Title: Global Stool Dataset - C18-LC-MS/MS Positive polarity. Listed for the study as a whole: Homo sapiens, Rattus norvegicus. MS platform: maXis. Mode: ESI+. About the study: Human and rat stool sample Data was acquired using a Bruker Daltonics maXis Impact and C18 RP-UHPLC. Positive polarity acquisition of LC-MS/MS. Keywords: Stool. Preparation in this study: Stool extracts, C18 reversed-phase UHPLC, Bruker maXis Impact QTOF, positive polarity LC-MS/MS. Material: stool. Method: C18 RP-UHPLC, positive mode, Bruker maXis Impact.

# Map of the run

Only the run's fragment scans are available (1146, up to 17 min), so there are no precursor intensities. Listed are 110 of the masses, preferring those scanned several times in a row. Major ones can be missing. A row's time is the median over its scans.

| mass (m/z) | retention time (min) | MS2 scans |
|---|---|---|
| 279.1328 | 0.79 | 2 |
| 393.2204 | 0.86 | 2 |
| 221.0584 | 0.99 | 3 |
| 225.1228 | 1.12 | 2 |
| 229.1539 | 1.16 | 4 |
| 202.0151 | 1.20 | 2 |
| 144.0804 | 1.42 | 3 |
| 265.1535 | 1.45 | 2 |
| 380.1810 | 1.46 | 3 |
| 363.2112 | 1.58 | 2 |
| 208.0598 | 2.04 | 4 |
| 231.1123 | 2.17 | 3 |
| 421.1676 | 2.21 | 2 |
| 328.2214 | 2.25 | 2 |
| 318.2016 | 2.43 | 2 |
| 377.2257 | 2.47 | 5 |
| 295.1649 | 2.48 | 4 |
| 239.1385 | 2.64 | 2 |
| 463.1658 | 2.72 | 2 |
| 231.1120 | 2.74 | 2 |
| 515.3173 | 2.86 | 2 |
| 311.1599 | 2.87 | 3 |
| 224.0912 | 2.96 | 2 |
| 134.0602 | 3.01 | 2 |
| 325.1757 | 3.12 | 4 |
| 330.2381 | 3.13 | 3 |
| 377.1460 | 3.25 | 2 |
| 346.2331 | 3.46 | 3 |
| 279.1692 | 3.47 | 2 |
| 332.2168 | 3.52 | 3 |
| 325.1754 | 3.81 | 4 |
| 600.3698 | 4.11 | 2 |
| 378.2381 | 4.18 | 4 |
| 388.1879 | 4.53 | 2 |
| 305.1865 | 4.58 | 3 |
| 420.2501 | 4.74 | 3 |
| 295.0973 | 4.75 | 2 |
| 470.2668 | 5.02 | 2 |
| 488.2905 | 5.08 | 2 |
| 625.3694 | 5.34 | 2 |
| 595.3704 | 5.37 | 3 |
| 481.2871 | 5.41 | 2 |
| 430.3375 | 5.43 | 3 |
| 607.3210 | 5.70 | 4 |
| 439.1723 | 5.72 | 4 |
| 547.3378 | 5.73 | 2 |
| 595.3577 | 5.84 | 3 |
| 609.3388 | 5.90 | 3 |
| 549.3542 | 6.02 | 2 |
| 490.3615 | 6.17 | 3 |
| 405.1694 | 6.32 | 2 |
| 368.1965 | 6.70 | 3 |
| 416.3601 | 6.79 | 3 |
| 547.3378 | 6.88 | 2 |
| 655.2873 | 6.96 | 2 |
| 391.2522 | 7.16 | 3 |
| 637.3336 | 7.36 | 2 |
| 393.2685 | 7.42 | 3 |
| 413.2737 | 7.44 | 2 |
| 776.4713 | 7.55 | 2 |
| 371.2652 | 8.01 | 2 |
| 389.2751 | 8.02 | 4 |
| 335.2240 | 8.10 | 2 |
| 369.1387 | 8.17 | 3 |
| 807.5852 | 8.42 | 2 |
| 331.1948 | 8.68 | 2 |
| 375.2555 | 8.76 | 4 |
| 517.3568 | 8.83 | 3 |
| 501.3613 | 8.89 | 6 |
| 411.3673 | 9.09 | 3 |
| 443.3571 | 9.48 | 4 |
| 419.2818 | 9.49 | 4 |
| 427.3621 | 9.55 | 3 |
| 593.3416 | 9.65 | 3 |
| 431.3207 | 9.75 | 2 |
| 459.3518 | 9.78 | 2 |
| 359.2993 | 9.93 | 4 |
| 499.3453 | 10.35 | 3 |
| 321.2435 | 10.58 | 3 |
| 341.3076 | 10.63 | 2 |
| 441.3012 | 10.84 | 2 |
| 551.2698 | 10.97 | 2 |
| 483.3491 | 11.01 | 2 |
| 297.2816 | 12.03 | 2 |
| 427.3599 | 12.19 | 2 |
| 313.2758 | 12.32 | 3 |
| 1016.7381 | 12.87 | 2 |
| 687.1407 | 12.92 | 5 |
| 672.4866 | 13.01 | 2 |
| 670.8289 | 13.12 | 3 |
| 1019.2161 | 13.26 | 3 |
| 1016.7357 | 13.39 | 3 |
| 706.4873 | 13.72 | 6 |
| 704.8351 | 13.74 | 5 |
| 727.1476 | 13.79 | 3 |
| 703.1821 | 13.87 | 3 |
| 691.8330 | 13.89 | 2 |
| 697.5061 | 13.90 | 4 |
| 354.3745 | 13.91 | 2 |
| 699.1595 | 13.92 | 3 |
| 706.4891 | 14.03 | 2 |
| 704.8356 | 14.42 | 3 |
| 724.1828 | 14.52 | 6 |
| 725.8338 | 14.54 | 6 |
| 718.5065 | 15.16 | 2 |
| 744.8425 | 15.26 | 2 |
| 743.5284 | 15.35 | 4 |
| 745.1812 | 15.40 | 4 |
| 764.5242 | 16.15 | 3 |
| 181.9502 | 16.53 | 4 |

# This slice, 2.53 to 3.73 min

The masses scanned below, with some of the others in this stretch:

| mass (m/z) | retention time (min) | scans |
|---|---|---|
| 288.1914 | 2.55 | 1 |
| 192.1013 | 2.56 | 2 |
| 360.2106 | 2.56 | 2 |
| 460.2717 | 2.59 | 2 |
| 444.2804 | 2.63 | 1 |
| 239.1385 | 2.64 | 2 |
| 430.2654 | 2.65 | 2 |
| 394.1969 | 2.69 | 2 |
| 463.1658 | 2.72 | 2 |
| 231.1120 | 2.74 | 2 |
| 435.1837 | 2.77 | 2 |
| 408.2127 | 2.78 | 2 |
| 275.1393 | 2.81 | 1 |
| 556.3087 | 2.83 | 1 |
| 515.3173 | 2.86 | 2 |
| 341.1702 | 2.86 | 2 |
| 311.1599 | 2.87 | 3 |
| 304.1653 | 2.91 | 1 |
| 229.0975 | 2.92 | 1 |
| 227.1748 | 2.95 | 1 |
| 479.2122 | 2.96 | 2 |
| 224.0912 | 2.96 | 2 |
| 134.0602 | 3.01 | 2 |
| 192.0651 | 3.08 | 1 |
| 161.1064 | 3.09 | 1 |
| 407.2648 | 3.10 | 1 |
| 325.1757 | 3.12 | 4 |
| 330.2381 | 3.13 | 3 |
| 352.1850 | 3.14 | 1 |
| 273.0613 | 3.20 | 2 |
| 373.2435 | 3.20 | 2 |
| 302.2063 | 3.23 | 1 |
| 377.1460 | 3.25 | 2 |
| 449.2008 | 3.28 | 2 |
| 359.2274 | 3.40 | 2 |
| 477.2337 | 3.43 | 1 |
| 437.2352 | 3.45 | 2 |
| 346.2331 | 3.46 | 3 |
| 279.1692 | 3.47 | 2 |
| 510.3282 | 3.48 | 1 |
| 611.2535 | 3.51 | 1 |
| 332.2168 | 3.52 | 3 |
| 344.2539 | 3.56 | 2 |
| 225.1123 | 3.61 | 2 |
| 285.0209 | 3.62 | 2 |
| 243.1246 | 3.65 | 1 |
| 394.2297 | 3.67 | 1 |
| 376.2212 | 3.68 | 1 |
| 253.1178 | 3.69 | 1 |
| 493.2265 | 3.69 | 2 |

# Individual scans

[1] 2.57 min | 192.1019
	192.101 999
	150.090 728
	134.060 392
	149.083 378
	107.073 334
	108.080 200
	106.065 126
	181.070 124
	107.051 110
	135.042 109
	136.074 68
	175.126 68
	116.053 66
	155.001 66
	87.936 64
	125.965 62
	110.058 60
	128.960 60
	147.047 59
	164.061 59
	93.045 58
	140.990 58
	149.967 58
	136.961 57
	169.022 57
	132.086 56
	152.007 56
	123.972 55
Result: Ion formula C11H14NO2+; adduct and structure open. (p = 1.00).
Peaks: 192.101: precursor; 150.090: C9H12NO+; 136.074: C8H10NO+; 134.060: C8H8NO+; 108.080: C7H10N+; 106.065: C7H8N+

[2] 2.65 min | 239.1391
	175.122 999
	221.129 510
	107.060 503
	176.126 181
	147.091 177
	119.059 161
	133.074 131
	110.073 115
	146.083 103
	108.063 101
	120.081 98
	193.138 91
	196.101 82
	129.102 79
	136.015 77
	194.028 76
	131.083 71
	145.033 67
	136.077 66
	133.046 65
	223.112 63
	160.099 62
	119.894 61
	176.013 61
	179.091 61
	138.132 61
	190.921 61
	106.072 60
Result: C12H19N2O3+; most likely C12H18N2O3 as [M+H]+. No structure assigned. (p = 0.92).
Peaks: 221.129: C12H17N2O2+; 175.122: C11H15N2+; 147.091: C9H11N2+; 131.083: C5H11N2O2+; 129.102: C6H13N2O+; 120.081: C8H10N+; 119.059: C7H7N2+; 107.060: C6H7N2+

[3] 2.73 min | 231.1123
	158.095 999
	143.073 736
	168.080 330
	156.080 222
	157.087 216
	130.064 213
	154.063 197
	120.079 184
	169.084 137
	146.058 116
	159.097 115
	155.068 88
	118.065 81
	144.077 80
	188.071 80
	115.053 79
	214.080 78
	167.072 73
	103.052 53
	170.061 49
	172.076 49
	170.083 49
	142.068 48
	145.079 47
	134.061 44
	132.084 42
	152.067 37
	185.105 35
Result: Level 3: C13H14N2O2 | [M+H]+ | Tetrahydroharman-3-carboxylic acid or isomer | N1C(C(=O)O)Cc2c([nH]c3ccccc23)C1C.
Peaks: 188.071: C11H10NO2+; 168.080: C12H10N+; 158.095: C11H12N+; 156.080: C11H10N+; 154.063: C11H8N+; 146.058: C9H8NO+; 130.064: C9H8N+; 118.065: C8H8N+

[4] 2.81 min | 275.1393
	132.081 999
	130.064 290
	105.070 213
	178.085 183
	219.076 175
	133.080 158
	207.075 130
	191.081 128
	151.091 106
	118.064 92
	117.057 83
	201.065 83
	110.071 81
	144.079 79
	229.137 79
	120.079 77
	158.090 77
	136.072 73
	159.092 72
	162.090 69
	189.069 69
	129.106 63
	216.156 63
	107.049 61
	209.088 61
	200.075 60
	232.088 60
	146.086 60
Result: Tentative composition C15H19N2O3+. (p = 0.83).
Peaks: 219.076: C11H11N2O3+; 207.075: C10H11N2O3+; 201.065: C11H9N2O2+; 191.081: C10H11N2O2+; 178.085: C10H12NO2+; 162.090: C10H12NO+; 159.092: C10H11N2+; 132.081: C9H10N+; 130.064: C9H8N+; 118.064: C8H8N+; 107.049: C7H7O+; 105.070: C8H9+

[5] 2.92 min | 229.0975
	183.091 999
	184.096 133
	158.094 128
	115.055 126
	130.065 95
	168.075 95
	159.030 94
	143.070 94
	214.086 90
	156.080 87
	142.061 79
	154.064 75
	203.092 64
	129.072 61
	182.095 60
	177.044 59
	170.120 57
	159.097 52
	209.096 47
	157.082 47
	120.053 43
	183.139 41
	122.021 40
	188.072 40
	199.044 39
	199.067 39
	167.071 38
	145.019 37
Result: Tentative composition C13H13N2O2+. (p = 0.59).
Peaks: 183.091: C12H11N2+; 156.080: C11H10N+; 154.064: C11H8N+; 130.065: C9H8N+; 115.055: C9H7+

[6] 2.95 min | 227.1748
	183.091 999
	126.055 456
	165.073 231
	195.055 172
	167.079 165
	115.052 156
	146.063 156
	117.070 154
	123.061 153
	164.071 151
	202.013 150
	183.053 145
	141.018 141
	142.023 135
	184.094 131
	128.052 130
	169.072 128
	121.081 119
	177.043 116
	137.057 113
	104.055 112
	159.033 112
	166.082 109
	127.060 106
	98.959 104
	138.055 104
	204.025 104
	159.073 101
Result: No confident formula. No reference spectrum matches.

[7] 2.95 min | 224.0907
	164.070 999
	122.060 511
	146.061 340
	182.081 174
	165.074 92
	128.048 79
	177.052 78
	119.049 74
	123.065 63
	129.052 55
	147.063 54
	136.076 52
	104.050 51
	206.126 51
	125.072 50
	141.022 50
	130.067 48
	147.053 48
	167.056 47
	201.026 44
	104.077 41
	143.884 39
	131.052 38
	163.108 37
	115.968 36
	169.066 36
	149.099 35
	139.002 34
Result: C11H14NO4+; most likely C11H13NO4 as [M+H]+. No structure assigned. (p = 0.71).
Peaks: 182.081: C9H12NO3+; 164.070: C9H10NO2+; 146.061: C9H8NO+; 136.076: C8H10NO+; 122.060: C7H8NO+; 119.049: C8H7O+; 104.050: C7H6N+

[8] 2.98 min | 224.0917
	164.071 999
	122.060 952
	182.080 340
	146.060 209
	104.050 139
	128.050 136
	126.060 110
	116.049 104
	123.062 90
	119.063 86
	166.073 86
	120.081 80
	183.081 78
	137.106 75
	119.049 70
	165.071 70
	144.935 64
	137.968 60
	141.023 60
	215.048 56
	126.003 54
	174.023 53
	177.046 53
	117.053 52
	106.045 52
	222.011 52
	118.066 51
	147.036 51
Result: Tentative composition C11H14NO4+. (p = 0.86).
Peaks: 182.080: C9H12NO3+; 164.071: C9H10NO2+; 146.060: C9H8NO+; 128.050: C9H6N+; 122.060: C7H8NO+; 120.081: C8H10N+; 119.049: C8H7O+; 118.066: C8H8N+; 116.049: C8H6N+; 104.050: C7H6N+

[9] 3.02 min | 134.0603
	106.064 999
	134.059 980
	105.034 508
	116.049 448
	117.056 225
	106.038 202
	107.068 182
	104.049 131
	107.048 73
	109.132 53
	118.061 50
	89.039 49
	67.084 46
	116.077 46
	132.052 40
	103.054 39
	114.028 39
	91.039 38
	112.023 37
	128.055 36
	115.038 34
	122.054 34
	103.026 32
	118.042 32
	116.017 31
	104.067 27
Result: C8H8NO+; most likely C8H7NO as [M+H]+. No structure assigned. (p = 0.98).
Possible structures for C8H7NO [M+H]+ (probability): 2-Oxindole, O=C1Cc2ccccc2N1, p=18%; 3-hydroxyindole, Oc1c[nH]c2ccccc12, p=4%; not listed, p=78%
Peaks: 134.059: precursor; 116.049: C8H6N+; 107.048: C7H7O+; 106.064: C7H8N+; 105.034: C7H5O+; 104.049: C7H6N+; 89.039: C7H5+

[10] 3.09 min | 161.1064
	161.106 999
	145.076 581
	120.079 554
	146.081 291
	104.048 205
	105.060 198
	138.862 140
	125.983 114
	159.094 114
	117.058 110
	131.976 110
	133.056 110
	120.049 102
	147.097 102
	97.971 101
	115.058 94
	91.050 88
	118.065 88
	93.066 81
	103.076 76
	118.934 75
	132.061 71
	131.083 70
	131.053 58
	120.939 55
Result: Tentative composition C10H13N2+.

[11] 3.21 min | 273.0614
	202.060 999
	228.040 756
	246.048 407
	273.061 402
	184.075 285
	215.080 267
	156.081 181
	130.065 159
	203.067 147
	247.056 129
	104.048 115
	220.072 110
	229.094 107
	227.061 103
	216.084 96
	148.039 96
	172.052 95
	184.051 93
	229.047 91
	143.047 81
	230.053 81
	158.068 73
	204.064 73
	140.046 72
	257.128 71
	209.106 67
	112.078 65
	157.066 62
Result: C12H9N4O4+; most likely C12H8N4O4 as [M+H]+. No structure assigned. (p = 0.92).
Possible structures for C12H8N4O4 [M+H]+ (probability): 10-methyl-2,4-dioxobenzo[g]pteridine-7-carboxylic acid, Cn1c2nc(=O)[nH]c(=O)c-2nc2cc(C(=O)O)ccc21, p=25%; 7-methyl-2,4-dioxo-1H-benzo[g]pteridine-8-carboxylic acid, Cc1cc2nc3c(=O)[nH]c(=O)[nH]c3nc2cc1C(=O)O, p=18%; 8-methyl-2,4-dioxo-1H-benzo[g]pteridine-7-carboxylic acid, Cc1cc2nc3[nH]c(=O)[nH]c(=O)c3nc2cc1C(=O)O, p=11%; 4-(2,6-dioxo-3,5-dihydropurin-8-yl)benzoic acid, O=C1NC(=O)C2N=C(c3ccc(C(=O)O)cc3)N=C2N1, p=5%; not listed, p=41%
Peaks: 273.061: precursor; 246.048: C11H8N3O4+; 228.040: C11H6N3O3+; 202.060: C10H8N3O2+; 184.051: C10H6N3O+; 148.039: C8H6NO2+; 130.065: C9H8N+; 104.048: C7H6N+

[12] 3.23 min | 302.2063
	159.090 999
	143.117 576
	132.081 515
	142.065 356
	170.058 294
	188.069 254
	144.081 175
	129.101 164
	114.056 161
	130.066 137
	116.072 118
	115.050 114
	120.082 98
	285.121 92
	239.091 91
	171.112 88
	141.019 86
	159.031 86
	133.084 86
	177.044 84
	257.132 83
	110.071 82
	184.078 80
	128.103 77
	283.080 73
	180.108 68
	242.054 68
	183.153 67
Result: By mass alone: 114.056 C5H8NO2+. Candidate ion formulas, none certain: C14H28N3O4+, score 0.24. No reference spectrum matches.

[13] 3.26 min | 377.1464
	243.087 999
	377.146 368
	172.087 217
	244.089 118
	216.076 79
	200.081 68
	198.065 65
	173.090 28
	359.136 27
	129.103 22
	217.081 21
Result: [M+H]+ of C17H20N4O6. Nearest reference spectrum Riboflavin, Cc1cc2nc3c(=O)[nH]c(=O)nc-3n(CC(O)C(O)C(O)CO)c2cc1C; the fit is partial, so an isomer is as likely.
Peaks: 377.146: precursor; 359.136: C17H19N4O5+; 200.081: C11H10N3O+; 198.065: C11H8N3O+; 172.087: C10H10N3+

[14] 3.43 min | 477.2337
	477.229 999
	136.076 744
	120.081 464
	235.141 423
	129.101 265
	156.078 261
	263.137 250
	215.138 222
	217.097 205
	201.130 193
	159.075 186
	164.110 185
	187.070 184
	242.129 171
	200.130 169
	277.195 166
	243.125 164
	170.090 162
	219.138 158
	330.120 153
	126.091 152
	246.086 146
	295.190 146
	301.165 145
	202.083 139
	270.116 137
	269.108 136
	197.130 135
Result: By mass alone: 136.076 C8H10NO+, 120.081 C8H10N+. Often a marker: 136.076 (tyrosine immonium), 120.081 (phenylalanine immonium); isomers are possible. No confident formula. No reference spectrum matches.

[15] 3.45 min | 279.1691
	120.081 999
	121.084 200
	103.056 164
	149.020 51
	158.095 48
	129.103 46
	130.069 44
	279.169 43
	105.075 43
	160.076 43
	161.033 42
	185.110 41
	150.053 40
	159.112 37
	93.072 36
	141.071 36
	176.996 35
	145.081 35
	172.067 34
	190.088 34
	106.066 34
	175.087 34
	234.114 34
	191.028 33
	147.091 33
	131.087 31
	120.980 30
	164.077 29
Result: C15H23N2O3+; most likely C15H22N2O3 as [M+H]+. No structure assigned. (p = 0.97).
Peaks: 279.169: precursor; 160.076: C10H10NO+; 158.095: C11H12N+; 129.103: C6H13N2O+; 120.081: C8H10N+

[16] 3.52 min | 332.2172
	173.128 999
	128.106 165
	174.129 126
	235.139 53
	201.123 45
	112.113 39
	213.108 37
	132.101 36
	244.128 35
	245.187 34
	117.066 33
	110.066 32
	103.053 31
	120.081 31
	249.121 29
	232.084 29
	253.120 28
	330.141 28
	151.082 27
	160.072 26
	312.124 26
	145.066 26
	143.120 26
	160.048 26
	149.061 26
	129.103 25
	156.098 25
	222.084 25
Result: C15H30N3O5+; most likely C15H29N3O5 as [M+H]+. No structure assigned. (p = 0.94). Likely class: Carboxylic acids and derivatives.
Peaks: 201.123: C9H17N2O3+; 173.128: C8H17N2O2+; 128.106: C7H14NO+

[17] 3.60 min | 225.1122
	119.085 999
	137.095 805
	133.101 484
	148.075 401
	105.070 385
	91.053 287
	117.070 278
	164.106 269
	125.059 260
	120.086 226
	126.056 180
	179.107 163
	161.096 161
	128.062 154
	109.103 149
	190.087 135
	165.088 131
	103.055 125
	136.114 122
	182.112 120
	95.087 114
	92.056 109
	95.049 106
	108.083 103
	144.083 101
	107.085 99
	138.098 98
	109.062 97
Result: Ion formula C12H17O4+; adduct and structure open. (p = 1.00).
Peaks: 179.107: C11H15O2+; 161.096: C11H13O+; 137.095: C9H13O+; 133.101: C10H13+; 125.059: C7H9O2+; 119.085: C9H11+; 117.070: C9H9+; 107.085: C8H11+; 105.070: C8H9+; 103.055: C8H7+; 95.049: C6H7O+; 91.053: C7H7+

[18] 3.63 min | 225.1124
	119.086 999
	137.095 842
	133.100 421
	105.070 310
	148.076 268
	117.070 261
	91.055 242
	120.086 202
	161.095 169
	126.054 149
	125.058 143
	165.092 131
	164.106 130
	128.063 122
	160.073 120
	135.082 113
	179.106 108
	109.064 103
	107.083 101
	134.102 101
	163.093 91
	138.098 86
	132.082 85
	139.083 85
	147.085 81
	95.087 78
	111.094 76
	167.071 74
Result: Ion formula C12H17O4+; adduct and structure open. (p = 1.00).
Peaks: 179.106: C11H15O2+; 167.071: C9H11O3+; 161.095: C11H13O+; 137.095: C9H13O+; 133.100: C10H13+; 125.058: C7H9O2+; 119.086: C9H11+; 117.070: C9H9+; 109.064: C7H9O+; 105.070: C8H9+; 91.055: C7H7+

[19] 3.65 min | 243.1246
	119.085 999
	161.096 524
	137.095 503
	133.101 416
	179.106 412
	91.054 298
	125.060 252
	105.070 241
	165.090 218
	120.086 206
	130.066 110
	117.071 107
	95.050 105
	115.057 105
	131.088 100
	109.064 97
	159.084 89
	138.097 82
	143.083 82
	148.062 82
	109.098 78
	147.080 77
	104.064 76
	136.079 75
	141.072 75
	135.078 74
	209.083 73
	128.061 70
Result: C12H19O5+; most likely C12H18O5 as [M+H]+. No structure assigned. (p = 0.93).
Peaks: 179.106: C11H15O2+; 165.090: C10H13O2+; 161.096: C11H13O+; 147.080: C10H11O+; 137.095: C9H13O+; 133.101: C10H13+; 125.060: C7H9O2+; 119.085: C9H11+; 109.064: C7H9O+; 105.070: C8H9+; 95.050: C6H7O+; 91.054: C7H7+

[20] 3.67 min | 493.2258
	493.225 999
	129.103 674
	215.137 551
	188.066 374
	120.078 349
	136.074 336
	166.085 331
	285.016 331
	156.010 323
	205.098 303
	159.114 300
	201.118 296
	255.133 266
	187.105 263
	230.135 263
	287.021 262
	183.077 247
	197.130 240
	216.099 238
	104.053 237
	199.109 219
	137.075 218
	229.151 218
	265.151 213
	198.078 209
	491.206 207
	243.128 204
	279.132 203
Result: By mass alone: 129.103 C6H13N2O+. No confident formula. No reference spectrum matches.

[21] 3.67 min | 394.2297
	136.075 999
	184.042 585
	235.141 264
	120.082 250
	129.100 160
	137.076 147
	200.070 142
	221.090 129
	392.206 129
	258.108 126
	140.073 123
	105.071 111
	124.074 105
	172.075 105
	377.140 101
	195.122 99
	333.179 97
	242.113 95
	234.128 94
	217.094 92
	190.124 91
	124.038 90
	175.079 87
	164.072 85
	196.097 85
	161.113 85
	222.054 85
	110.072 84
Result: By mass alone: 120.082 C8H10N+, 105.071 C8H9+. Often a marker: 120.082 (phenylalanine immonium); isomers are possible. No confident formula. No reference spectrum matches.

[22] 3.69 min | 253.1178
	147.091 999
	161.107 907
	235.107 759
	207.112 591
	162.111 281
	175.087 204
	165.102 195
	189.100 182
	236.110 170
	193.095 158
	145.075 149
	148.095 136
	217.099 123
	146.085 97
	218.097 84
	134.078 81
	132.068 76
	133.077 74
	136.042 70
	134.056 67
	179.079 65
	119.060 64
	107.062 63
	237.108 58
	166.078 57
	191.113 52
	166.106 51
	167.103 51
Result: C12H17N2O4+; most likely C12H16N2O4 as [M+H]+. No structure assigned. (p = 0.97).
Possible structures for C12H16N2O4 [M+H]+ (probability): 3-ethyl-2,5-pyrazinedipropanoic acid, CCc1nc(CCC(=O)O)cnc1CCC(=O)O, p=43%; Cc1nc(CCC(=O)O)c(C)nc1CCC(=O)O, p=11%; O=C(O)CCCc1cnc(CCCC(=O)O)cn1 (in silico), p=3%; not listed, p=43%
Peaks: 235.107: C12H15N2O3+; 207.112: C11H15N2O2+; 189.100: C11H13N2O+; 175.087: C10H11N2O+; 165.102: C9H13N2O+; 161.107: C10H13N2+; 147.091: C9H11N2+; 145.075: C9H9N2+; 133.077: C8H9N2+; 119.060: C7H7N2+

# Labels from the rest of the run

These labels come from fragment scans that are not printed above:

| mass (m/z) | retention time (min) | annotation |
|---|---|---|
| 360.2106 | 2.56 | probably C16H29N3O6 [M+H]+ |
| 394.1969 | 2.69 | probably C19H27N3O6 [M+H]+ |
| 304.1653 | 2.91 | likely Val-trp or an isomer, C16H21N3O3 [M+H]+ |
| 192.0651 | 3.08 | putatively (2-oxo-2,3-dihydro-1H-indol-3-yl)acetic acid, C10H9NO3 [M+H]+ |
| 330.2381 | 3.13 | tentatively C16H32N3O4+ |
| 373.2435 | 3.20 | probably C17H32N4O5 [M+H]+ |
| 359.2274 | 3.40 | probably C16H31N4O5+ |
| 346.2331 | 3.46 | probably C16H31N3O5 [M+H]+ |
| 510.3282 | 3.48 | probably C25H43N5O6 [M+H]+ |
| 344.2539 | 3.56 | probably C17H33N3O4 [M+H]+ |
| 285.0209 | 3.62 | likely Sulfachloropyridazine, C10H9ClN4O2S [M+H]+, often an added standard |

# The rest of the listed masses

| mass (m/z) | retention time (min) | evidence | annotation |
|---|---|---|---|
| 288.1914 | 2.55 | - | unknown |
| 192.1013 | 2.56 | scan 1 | C11H14NO2+ |
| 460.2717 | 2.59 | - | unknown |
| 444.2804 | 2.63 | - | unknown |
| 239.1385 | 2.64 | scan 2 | probably C12H18N2O3 [M+H]+ |
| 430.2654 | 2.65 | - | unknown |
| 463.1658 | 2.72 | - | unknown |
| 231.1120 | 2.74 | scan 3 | tentatively Tetrahydroharman-3-carboxylic acid or an isomer, C13H14N2O2 [M+H]+ |
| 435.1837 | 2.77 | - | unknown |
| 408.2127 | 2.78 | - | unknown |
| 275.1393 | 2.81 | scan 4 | tentatively C15H19N2O3+ |
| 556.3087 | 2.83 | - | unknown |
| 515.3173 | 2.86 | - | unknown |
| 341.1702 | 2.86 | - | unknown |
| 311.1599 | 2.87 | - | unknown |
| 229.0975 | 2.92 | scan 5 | tentatively C13H13N2O2+ |
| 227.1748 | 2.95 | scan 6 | unknown |
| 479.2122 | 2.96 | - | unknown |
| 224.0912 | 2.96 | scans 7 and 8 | probably C11H13NO4 [M+H]+ |
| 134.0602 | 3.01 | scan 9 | probably C8H7NO [M+H]+ |
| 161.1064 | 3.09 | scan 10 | tentatively C10H13N2+ |
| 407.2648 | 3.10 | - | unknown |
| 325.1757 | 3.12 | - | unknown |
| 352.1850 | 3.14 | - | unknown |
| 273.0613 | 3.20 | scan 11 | probably C12H8N4O4 [M+H]+ |
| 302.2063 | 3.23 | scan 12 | unknown |
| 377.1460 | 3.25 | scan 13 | tentatively Riboflavin or an isomer, C17H20N4O6 [M+H]+ |
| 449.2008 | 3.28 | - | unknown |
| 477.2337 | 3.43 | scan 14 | unknown |
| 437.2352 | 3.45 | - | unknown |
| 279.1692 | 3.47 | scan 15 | probably C15H22N2O3 [M+H]+ |
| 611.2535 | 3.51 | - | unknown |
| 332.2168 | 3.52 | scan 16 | probably C15H29N3O5 [M+H]+ |
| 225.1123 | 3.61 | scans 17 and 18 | C12H17O4+ |
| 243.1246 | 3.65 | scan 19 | probably C12H18O5 [M+H]+ |
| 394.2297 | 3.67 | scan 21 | unknown |
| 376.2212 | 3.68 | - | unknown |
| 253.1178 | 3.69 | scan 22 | probably C12H16N2O4 [M+H]+ |
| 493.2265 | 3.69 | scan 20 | unknown |